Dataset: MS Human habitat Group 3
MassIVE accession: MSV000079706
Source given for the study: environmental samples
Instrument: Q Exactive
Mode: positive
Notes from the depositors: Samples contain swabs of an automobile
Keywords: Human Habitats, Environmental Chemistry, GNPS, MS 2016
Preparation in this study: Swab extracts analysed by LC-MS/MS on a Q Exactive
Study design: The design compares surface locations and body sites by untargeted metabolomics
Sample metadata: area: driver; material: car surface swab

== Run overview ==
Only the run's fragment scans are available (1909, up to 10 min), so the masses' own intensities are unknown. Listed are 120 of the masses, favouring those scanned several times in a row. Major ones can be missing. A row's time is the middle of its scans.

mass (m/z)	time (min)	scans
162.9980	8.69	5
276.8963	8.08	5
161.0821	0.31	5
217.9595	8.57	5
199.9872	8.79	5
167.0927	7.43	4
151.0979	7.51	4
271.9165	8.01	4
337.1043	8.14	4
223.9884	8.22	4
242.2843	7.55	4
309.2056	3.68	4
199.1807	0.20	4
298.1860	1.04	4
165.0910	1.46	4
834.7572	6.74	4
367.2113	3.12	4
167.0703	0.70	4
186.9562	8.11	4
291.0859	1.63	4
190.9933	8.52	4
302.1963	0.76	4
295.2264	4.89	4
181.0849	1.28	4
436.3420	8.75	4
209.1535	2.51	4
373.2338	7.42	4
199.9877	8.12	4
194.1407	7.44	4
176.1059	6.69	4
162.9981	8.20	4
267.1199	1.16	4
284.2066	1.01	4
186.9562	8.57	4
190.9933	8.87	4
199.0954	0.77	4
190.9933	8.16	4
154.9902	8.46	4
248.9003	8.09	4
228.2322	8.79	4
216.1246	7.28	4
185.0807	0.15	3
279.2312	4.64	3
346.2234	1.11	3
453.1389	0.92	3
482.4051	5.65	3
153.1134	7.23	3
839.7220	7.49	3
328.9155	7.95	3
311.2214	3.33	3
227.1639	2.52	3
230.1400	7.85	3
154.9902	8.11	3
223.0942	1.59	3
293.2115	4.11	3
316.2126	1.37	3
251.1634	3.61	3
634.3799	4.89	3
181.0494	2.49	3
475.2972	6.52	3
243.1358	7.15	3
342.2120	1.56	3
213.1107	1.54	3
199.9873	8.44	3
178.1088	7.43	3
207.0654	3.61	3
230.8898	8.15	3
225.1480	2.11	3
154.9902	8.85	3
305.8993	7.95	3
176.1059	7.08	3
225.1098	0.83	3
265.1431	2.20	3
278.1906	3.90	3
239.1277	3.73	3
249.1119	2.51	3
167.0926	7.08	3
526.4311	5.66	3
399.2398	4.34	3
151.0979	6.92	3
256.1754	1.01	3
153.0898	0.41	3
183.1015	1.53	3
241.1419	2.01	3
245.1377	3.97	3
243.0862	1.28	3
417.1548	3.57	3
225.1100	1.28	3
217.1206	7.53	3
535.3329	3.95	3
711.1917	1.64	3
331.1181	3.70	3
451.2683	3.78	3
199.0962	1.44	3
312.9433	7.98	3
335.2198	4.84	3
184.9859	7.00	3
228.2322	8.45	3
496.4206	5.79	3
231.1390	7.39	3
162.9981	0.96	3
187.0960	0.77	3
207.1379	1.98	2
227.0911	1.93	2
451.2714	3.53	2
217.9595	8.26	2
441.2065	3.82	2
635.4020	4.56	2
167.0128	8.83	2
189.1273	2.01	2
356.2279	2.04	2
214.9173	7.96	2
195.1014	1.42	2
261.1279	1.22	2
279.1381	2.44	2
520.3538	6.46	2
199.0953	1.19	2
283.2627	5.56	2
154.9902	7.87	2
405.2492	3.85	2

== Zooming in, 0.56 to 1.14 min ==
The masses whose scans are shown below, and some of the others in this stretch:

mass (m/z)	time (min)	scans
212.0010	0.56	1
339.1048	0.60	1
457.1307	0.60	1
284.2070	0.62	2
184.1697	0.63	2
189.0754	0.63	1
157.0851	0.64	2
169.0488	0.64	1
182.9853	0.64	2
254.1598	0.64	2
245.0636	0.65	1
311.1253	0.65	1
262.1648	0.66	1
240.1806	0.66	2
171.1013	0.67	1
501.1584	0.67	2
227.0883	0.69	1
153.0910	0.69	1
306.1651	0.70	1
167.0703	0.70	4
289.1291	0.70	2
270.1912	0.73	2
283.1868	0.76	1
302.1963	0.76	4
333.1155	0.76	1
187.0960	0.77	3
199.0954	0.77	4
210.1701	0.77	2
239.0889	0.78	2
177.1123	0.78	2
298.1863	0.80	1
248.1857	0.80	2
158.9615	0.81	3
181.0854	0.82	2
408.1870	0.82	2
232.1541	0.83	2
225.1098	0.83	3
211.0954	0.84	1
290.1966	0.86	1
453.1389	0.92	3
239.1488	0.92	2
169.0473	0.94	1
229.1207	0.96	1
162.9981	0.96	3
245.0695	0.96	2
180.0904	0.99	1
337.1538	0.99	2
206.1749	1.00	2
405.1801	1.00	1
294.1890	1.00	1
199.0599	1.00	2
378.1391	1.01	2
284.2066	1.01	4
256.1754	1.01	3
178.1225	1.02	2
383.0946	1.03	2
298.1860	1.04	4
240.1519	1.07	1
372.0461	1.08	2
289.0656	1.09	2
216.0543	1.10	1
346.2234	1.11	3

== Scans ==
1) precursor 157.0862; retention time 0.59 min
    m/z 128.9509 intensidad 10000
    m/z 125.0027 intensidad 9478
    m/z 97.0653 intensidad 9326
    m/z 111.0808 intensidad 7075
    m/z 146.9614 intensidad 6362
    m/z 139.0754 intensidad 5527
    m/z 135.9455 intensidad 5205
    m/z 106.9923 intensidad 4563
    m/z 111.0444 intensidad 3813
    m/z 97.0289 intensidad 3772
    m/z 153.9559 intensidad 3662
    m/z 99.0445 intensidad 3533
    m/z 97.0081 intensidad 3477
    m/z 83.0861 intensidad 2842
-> Ion formula C8H13O3+; adduct and structure open. This scan alone may not settle the call. Much of the strong signal is not assigned to this ion.

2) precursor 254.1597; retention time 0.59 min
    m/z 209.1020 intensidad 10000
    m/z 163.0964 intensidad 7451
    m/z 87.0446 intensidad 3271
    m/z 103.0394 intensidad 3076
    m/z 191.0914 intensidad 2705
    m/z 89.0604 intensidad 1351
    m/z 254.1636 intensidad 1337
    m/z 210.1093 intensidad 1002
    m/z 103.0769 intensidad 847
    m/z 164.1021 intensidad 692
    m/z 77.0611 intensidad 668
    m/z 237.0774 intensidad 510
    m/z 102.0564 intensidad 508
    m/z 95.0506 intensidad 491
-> C10H24NO6+; most likely C10H20O6 as [M+NH4]+. No structure assigned. Confidence 0.79.
Fragment ions: 87.0446 C4H7O2+ | 89.0604 C4H9O2+ | 103.0394 C4H7O3+ | 163.0964 C7H15O4+ loss of C3H9NO2 | 191.0914 C8H15O5+ | 209.1020 C8H17O6+ loss of C2H7N

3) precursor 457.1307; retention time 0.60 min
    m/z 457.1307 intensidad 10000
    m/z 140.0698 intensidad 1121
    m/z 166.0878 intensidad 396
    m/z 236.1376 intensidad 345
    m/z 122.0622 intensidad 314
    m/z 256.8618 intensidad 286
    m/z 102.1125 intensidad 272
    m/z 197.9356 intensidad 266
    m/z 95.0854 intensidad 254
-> Ion formula C18H26NaO12+; adduct and structure open. This scan alone may not settle the call.

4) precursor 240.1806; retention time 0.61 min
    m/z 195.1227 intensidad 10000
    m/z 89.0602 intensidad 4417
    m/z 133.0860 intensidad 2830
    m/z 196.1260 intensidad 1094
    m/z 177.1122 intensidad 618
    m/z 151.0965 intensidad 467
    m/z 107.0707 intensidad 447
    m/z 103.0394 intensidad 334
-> Likely 3,6,9,12-Tetraoxatetradecan-1-ol, CCOCCOCCOCCOCCO (C10H22O5, [M+NH4]+). Confidence 0.73. Likely class: Organooxygen compounds.
Fragment ions: 89.0602 C4H9O2+ | 107.0707 C4H11O3+ (piece *OCCOCCO) | 151.0965 C6H15O4+ (piece *OCCOCCOCCO) | 177.1122 C8H17O4+ | 195.1227 C8H19O5+ loss of C2H7N
Candidates for C10H22O5 [M+NH4]+, with the chance of each: 3,6,9,12-Tetraoxatetradecan-1-ol, CCOCCOCCOCCOCCO (73%) | none of these (27%)

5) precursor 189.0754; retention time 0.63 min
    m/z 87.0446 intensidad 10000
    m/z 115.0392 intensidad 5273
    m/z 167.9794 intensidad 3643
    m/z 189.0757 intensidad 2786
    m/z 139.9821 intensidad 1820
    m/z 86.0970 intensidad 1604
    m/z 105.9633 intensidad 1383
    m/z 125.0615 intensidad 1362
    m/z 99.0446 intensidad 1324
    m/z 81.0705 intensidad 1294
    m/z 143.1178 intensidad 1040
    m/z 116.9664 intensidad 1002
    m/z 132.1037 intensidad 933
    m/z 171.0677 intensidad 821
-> By mass alone: 115.0392 C5H7O3+, 99.0446 C5H7O2+, 87.0446 C4H7O2+, 81.0705 C6H9+.

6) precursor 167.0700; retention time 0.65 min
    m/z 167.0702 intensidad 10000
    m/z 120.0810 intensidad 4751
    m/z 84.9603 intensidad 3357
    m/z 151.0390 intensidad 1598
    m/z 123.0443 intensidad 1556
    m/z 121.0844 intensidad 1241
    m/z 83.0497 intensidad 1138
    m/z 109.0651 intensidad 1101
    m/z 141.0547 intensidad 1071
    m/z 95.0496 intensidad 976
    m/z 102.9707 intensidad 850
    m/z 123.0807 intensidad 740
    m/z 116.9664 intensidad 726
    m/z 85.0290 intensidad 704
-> Precursor loses CO2 to 123.0807. By mass alone: 123.0807 C8H11O+, 123.0443 C7H7O2+, 109.0651 C7H9O+, 95.0496 C6H7O+, 85.0290 C4H5O2+, 83.0497 C5H7O+.

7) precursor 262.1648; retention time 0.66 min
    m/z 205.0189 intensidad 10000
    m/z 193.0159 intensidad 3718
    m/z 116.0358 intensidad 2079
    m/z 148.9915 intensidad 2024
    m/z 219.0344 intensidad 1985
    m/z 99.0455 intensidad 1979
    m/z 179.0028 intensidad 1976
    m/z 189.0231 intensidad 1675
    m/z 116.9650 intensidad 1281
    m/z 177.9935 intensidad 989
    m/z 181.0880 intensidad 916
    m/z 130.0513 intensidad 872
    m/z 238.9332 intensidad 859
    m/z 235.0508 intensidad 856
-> C12H24NO5+; most likely C12H20O5 as [M+NH4]+. No structure assigned. Much of the strong signal is not assigned to this ion.

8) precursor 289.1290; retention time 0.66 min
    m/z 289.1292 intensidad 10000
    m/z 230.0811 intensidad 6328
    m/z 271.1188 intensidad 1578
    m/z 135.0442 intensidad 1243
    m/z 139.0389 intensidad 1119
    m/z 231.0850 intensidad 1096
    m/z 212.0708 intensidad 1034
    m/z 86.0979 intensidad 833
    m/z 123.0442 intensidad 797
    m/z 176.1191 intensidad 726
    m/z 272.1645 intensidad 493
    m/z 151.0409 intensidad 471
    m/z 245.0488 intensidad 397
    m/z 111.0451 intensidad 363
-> C14H17N4O3+; most likely C14H16N4O3 as [M+H]+. No structure assigned. Confidence 0.74.
Fragment ions: 111.0451 C6H7O2+ | 123.0442 C7H7O2+ | 135.0442 C8H7O2+ | 139.0389 C7H7O3+ | 176.1191 C10H14N3+ | 212.0708 C13H10NO2+ loss of CH7N3O | 230.0811 C13H12NO3+ loss of CH5N3 | 271.1188 C14H15N4O2+ loss of H2O | 289.1292 C14H17N4O3+ precursor

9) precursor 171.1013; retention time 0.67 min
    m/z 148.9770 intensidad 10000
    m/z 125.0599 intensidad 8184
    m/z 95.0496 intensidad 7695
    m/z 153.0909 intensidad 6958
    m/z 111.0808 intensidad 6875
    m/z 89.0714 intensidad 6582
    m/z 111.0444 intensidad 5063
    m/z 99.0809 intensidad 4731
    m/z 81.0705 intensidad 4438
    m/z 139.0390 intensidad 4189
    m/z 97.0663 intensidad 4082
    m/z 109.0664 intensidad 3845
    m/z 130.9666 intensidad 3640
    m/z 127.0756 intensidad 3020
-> C9H15O3+; most likely C9H14O3 as [M+H]+. No structure assigned. Confidence 0.97.
Fragment ions: 81.0705 C6H9+ loss of C3H6O3 | 95.0496 C6H7O+ loss of C3H8O2 | 99.0809 C6H11O+ loss of C3H4O2 | 111.0444 C6H7O2+ loss of C3H8O | 111.0808 C7H11O+ loss of C2H4O2 | 125.0599 C7H9O2+ loss of C2H6O | 127.0756 C7H11O2+ loss of C2H4O | 153.0909 C9H13O2+ loss of H2O

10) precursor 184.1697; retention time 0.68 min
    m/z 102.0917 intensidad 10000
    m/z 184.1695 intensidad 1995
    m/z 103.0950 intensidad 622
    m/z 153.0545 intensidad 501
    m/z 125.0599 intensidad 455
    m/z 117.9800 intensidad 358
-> C11H22NO+; most likely C11H21NO as [M+H]+. No structure assigned. Confidence 0.75.
Fragment ions: 102.0917 C5H12NO+ loss of C6H10 | 184.1695 C11H22NO+ precursor

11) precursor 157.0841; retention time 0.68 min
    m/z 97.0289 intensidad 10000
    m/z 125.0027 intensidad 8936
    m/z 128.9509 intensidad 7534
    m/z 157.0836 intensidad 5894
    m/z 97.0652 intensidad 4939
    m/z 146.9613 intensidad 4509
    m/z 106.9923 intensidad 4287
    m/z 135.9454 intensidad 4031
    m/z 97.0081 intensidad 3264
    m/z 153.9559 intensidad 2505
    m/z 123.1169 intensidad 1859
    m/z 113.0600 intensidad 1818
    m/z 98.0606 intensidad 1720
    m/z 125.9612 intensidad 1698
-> Best ion formula, uncertain: C6H14NaO3+. The call may need more than this one scan. Much of the strong signal is not assigned to this ion.

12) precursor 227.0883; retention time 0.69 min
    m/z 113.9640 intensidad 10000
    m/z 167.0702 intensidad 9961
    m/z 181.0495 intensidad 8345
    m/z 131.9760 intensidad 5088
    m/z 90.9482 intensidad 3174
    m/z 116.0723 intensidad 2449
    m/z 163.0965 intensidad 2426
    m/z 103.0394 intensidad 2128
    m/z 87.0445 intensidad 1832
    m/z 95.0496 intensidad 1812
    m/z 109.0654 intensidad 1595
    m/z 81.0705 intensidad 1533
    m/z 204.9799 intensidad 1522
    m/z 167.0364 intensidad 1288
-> By mass alone: 103.0394 C4H7O3+, 87.0445 C4H7O2+, 81.0705 C6H9+.

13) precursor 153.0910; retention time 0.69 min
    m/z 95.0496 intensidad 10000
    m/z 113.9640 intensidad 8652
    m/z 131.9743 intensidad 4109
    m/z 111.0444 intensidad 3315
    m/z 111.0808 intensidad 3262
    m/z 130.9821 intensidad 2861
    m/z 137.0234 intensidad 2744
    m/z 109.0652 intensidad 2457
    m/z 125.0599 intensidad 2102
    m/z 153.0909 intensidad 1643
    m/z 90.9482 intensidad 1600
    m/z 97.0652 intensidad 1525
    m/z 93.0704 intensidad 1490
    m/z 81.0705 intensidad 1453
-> Appears at about the same time as scan 9, and together they fit one molecule, C9H14O3, as [M+H]+ there and [M+H-H2O]+ here. That would make the ion C9H13O2+.
Fragment ions: 81.0705 C6H9+ loss of C3H4O2 | 93.0704 C7H9+ loss of C2H4O2 | 95.0496 C6H7O+ loss of C3H6O | 97.0652 C6H9O+ loss of C3H4O | 109.0652 C7H9O+ loss of C2H4O | 111.0444 C6H7O2+ loss of C3H6 | 111.0808 C7H11O+ loss of C2H2O | 125.0599 C7H9O2+ loss of C2H4 | 153.0909 C9H13O2+ precursor

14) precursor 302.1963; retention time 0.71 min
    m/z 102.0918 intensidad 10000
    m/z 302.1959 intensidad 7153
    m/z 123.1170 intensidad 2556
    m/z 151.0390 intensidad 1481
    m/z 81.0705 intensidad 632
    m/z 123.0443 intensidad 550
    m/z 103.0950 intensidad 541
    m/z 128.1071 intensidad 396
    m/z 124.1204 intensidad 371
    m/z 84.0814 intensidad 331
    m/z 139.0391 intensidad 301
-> [M+H]+ of C15H27NO5; best candidate, uncertain: CC1(C)CC(OC(=O)CCC(=O)O)CC(C)(C)N1CCO. Confidence 0.64.
Fragment ions: 81.0705 C6H9+ | 102.0918 C5H12NO+ | 123.0443 C7H7O2+ | 123.1170 C9H15+ | 151.0390 C8H7O3+ | 302.1959 C15H28NO5+ precursor
Candidates for C15H27NO5 [M+H]+, with the chance of each: CC1(C)CC(OC(=O)CCC(=O)O)CC(C)(C)N1CCO (64%) | CC1(C)CC(O)CC(C)(C)N1CCOC(=O)CCC(=O)O (5%) | CCON1C(C)(C)CC(OC(=O)CCC(=O)O)CC1(C)C (4%) | CC(O)N1C(C)(C)CC(OC(=O)CCC(=O)O)CC1(C)C (3%) | none of these (24%)

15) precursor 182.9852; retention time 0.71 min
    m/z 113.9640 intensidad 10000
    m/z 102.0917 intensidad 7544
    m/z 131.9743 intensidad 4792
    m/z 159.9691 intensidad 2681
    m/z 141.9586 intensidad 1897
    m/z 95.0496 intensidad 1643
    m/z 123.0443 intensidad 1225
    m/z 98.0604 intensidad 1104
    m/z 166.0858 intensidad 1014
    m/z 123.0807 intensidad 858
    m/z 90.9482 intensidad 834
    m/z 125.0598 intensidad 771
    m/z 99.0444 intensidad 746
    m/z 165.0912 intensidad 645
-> Reads as iron adduct ion (FeC5H7N2O2+). Confidence 0.70.

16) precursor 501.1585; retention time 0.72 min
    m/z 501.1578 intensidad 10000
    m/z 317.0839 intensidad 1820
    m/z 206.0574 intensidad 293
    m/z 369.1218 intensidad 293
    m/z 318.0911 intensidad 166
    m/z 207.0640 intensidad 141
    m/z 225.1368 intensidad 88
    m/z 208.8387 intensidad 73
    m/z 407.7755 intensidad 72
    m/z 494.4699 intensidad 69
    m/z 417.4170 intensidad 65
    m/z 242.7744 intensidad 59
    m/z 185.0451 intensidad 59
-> C20H30NaO13+; most likely C20H30O13 as [M+Na]+. No structure assigned. This scan alone may not settle the call. Confidence 0.90.
Fragment ions: 206.0574 C11H10O4+• | 207.0640 C9H12NaO4+ | 317.0839 C11H18NaO9+ | 501.1578 C20H30NaO13+ precursor

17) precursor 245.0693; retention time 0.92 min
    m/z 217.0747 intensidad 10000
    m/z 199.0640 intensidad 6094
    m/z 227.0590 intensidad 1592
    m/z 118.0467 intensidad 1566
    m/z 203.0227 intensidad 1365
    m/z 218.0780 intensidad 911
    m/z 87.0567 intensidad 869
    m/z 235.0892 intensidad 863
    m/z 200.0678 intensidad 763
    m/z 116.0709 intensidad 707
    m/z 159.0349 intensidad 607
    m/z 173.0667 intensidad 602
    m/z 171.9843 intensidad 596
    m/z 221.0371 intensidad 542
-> Reads as metal adduct ion. This scan alone may not settle the call. Confidence 0.83.

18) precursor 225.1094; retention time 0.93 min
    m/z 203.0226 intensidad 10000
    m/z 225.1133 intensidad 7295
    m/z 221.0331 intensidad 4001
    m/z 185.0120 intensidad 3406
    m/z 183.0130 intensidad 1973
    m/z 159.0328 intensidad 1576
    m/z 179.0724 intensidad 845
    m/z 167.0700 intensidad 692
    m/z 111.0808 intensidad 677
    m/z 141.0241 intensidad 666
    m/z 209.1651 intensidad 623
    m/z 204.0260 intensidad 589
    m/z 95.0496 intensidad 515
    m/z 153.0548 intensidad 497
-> By mass alone: 111.0808 C7H11O+.

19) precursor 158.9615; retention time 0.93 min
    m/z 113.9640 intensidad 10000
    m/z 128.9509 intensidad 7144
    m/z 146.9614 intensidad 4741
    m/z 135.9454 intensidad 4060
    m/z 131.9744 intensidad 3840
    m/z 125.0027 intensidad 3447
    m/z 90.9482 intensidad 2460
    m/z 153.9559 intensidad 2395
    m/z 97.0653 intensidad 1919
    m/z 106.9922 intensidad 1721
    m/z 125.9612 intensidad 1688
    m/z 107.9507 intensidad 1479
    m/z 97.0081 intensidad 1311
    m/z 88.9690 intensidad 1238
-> Reads as salt cluster ion. Confidence 0.80.

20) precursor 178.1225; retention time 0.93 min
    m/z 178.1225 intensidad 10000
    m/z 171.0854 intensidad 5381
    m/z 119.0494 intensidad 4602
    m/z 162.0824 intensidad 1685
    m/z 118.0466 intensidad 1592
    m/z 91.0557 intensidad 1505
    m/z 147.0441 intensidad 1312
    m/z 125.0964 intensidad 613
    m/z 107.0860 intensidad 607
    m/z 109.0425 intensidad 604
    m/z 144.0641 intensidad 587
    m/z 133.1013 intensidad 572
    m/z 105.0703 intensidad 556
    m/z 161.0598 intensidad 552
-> Best ion formula, uncertain: C11H16NO+.

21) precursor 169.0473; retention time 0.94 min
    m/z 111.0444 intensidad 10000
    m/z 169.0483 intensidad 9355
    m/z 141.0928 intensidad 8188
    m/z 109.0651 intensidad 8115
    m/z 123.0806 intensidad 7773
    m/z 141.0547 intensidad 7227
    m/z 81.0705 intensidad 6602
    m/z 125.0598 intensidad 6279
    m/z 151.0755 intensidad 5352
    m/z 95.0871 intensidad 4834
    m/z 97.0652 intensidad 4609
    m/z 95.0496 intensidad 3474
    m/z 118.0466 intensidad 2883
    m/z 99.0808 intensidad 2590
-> Best ion formula, uncertain: C6H10NaO4+. The call may need more than this one scan.

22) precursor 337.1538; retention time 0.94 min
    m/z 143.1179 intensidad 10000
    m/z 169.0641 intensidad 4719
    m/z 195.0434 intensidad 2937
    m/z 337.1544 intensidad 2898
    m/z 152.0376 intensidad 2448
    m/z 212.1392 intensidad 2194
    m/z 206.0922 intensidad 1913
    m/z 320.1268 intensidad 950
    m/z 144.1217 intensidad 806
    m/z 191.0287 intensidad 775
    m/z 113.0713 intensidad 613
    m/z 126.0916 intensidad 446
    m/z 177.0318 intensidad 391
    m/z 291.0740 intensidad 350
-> Formula candidates: C12H25N4O5S+ 0.72; C15H22ClN6O+ 0.14. The first would be C12H24N4O5S as [M+H]+. If C12H25N4O5S+: fragments: 320.1268 C12H22N3O5S+, 212.1392 C10H18N3O2+, 206.0922 C10H12N3O2+, 195.0434 C5H11N2O4S+, 191.0287 C9H7N2OS+, 169.0641 C4H13N2O3S+, 152.0376 C4H10NO3S+, 143.1179 C7H15N2O+, 126.0916 C7H12NO+, 113.0713 C5H9N2O+.

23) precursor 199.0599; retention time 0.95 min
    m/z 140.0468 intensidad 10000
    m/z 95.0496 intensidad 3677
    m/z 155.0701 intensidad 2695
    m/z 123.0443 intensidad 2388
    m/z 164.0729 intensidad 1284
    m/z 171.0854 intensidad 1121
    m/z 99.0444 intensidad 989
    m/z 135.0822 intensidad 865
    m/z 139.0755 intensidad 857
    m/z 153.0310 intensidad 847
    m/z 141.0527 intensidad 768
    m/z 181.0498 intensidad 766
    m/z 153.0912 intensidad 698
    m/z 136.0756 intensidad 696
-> Tentatively Syringic acid, COc1cc(C(=O)O)cc(OC)c1O or a related isomer (C9H10O5, [M+H]+). Confidence 0.53.
Fragment ions: 95.0496 C6H7O+ | 99.0444 C5H7O2+ | 123.0443 C7H7O2+ loss of C2H4O3 | 140.0468 C7H8O3+• | 155.0701 C8H11O3+ loss of CO2 | 181.0498 C9H9O4+ loss of H2O
Candidates for C9H10O5 [M+H]+, with the chance of each: Syringic acid, COc1cc(C(=O)O)cc(OC)c1O (33%) | 3-Hydroxy-4,5-dimethoxybenzoic acid, COc1cc(C(=O)O)cc(O)c1OC (16%) | none of these (51%)

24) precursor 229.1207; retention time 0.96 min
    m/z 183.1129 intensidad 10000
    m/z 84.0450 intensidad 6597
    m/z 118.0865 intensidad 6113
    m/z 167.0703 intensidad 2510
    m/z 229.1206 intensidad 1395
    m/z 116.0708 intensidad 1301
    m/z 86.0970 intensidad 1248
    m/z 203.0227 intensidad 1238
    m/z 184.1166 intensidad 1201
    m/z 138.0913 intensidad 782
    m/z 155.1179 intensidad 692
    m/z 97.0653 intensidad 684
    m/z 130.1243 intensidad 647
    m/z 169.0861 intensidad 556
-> By mass alone: 97.0653 C6H9O+, 86.0970 C5H12N+, 84.0450 C4H6NO+.

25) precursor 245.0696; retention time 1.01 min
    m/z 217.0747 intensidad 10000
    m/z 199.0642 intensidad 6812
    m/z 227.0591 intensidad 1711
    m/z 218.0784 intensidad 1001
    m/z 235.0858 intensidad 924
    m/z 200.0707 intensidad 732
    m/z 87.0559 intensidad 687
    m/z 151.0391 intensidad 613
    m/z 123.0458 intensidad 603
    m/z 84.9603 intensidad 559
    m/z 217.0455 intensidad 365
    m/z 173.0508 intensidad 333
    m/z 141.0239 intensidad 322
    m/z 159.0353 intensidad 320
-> Reads as metal adduct ion. Confidence 0.85.

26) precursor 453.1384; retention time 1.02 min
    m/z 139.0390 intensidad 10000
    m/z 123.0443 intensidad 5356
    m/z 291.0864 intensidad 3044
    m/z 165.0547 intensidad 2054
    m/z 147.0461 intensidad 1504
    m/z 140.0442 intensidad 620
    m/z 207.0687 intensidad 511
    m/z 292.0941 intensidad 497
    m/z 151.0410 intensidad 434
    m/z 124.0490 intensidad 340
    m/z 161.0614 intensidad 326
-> Tentatively Catechin 7-O-glucopyranoside, OCC1OC(Oc2cc(O)c3c(c2)OC(c2ccc(O)c(O)c2)C(O)C3)C(O)C(O)C1O or a related isomer (C21H24O11, [M+H]+). Confidence 0.50.
Fragment ions: 123.0443 C7H7O2+ | 139.0390 C7H7O3+ | 165.0547 C9H9O3+ | 291.0864 C15H15O6+

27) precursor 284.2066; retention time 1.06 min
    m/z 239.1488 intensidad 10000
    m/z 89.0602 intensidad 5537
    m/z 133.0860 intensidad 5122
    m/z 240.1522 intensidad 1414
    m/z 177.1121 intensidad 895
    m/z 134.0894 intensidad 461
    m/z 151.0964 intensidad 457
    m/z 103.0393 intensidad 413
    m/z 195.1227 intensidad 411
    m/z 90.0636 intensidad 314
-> [M+NH4]+ of C12H26O6; best candidate, uncertain: 3,6,9,12,15-Pentaoxaheptadecan-1-ol, CCOCCOCCOCCOCCOCCO. Confidence 0.55.
Fragment ions: 89.0602 C4H9O2+ | 103.0393 C4H7O3+ | 151.0964 C6H15O4+ | 195.1227 C8H19O5+ loss of C4H11NO | 239.1488 C10H23O6+ loss of C2H7N
Candidates for C12H26O6 [M+NH4]+, with the chance of each: 3,6,9,12,15-Pentaoxaheptadecan-1-ol, CCOCCOCCOCCOCCOCCO (55%) | none of these (45%)

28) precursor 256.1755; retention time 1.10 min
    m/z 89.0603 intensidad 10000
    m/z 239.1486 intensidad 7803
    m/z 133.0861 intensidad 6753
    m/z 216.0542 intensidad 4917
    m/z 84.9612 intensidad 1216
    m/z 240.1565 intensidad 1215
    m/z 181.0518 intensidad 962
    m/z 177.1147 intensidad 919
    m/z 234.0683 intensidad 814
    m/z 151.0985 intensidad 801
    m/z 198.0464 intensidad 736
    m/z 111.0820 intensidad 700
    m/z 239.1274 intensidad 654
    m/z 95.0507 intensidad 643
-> [M+NH4]+ of C10H22O6; best candidate, uncertain: pentaethylene glycol, OCCOCCOCCOCCOCCO. Confidence 0.52.
Fragment ions: 89.0603 C4H9O2+ | 239.1486 C10H23O6+ loss of NH3
Candidates for C10H22O6 [M+NH4]+, with the chance of each: pentaethylene glycol, OCCOCCOCCOCCOCCO (52%) | none of these (48%)

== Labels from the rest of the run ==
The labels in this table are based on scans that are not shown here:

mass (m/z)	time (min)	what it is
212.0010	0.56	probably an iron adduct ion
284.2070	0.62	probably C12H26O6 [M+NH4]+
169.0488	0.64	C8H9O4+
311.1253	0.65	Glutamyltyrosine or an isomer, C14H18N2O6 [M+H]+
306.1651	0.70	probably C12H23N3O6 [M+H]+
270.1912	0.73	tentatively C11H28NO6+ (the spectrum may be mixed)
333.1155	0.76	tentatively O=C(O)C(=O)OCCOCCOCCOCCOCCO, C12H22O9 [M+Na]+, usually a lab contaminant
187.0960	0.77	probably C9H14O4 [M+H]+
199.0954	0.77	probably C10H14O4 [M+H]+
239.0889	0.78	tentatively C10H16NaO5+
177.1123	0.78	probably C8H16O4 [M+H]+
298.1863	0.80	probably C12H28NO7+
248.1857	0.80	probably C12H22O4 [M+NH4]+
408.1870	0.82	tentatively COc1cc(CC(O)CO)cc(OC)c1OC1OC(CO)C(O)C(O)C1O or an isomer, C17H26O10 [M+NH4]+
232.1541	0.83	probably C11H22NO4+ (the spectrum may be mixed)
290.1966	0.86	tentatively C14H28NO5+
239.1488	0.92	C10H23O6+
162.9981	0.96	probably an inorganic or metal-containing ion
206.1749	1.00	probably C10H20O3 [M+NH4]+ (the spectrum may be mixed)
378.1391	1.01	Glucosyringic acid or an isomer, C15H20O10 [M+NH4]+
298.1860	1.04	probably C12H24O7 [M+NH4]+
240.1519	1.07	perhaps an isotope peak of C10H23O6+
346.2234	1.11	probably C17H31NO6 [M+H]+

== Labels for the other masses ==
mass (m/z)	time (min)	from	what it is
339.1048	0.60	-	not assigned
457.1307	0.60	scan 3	probably C18H26NaO12+
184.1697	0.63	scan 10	probably C11H21NO [M+H]+
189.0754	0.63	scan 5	not assigned
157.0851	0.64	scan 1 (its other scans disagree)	probably C8H13O3+ (the spectrum may be mixed)
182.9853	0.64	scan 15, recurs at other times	probably an iron adduct ion (perhaps background, or a peak's tail)
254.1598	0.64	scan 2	probably C10H20O6 [M+NH4]+
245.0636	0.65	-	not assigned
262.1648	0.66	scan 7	probably C12H20O5 [M+NH4]+ (the spectrum may be mixed)
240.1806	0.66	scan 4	likely 3,6,9,12-Tetraoxatetradecan-1-ol, C10H22O5 [M+NH4]+, usually a lab contaminant
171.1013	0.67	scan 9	probably C9H14O3 [M+H]+
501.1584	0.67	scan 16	probably C20H30O13 [M+Na]+
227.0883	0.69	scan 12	not assigned
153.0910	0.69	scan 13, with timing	probably [M+H-H2O]+ of the molecule that gives 171.1013 (C9H14O3)
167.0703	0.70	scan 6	not assigned
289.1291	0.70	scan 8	probably C14H16N4O3 [M+H]+
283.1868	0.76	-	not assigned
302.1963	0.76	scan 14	tentatively CC1(C)CC(OC(=O)CCC(=O)O)CC(C)(C)N1CCO, C15H27NO5 [M+H]+, usually a lab contaminant
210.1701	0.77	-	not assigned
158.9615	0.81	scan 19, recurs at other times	probably a salt cluster ion (perhaps background, or a peak's tail)
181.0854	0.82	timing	probably [M+H-H2O]+ of the molecule that gives 199.0954 (C10H14O4)
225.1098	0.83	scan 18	not assigned
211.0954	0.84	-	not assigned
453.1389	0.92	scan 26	tentatively Catechin 7-O-glucopyranoside or an isomer, C21H24O11 [M+H]+
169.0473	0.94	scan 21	tentatively C6H10NaO4+
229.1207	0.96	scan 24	not assigned
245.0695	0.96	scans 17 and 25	probably a metal adduct ion
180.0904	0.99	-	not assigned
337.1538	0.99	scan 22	not assigned
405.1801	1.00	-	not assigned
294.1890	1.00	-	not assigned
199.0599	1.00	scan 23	tentatively Syringic acid or an isomer, C9H10O5 [M+H]+
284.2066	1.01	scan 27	tentatively 3,6,9,12,15-Pentaoxaheptadecan-1-ol, C12H26O6 [M+NH4]+, usually a lab contaminant
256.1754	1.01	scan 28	tentatively pentaethylene glycol, C10H22O6 [M+NH4]+, usually a lab contaminant
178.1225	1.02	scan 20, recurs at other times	tentatively C11H16NO+ (perhaps background, or a peak's tail)
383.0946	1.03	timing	probably [M+Na]+ of the molecule that gives 378.1391 (Glucosyringic acid or an isomer)
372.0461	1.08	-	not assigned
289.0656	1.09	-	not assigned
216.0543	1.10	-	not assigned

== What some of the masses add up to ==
- At 0.67 min, 2 masses probably come from one molecule, C9H14O3: 171.1013 [M+H]+ and 153.0910 [M+H-H2O]+.
- At 0.77 min, 2 masses probably come from one molecule, C10H14O4: 199.0954 [M+H]+ and 181.0854 [M+H-H2O]+.
- At 1.01 min, 2 masses probably come from one molecule, Glucosyringic acid or an isomer (C15H20O10): 378.1391 [M+NH4]+ and 383.0946 [M+Na]+.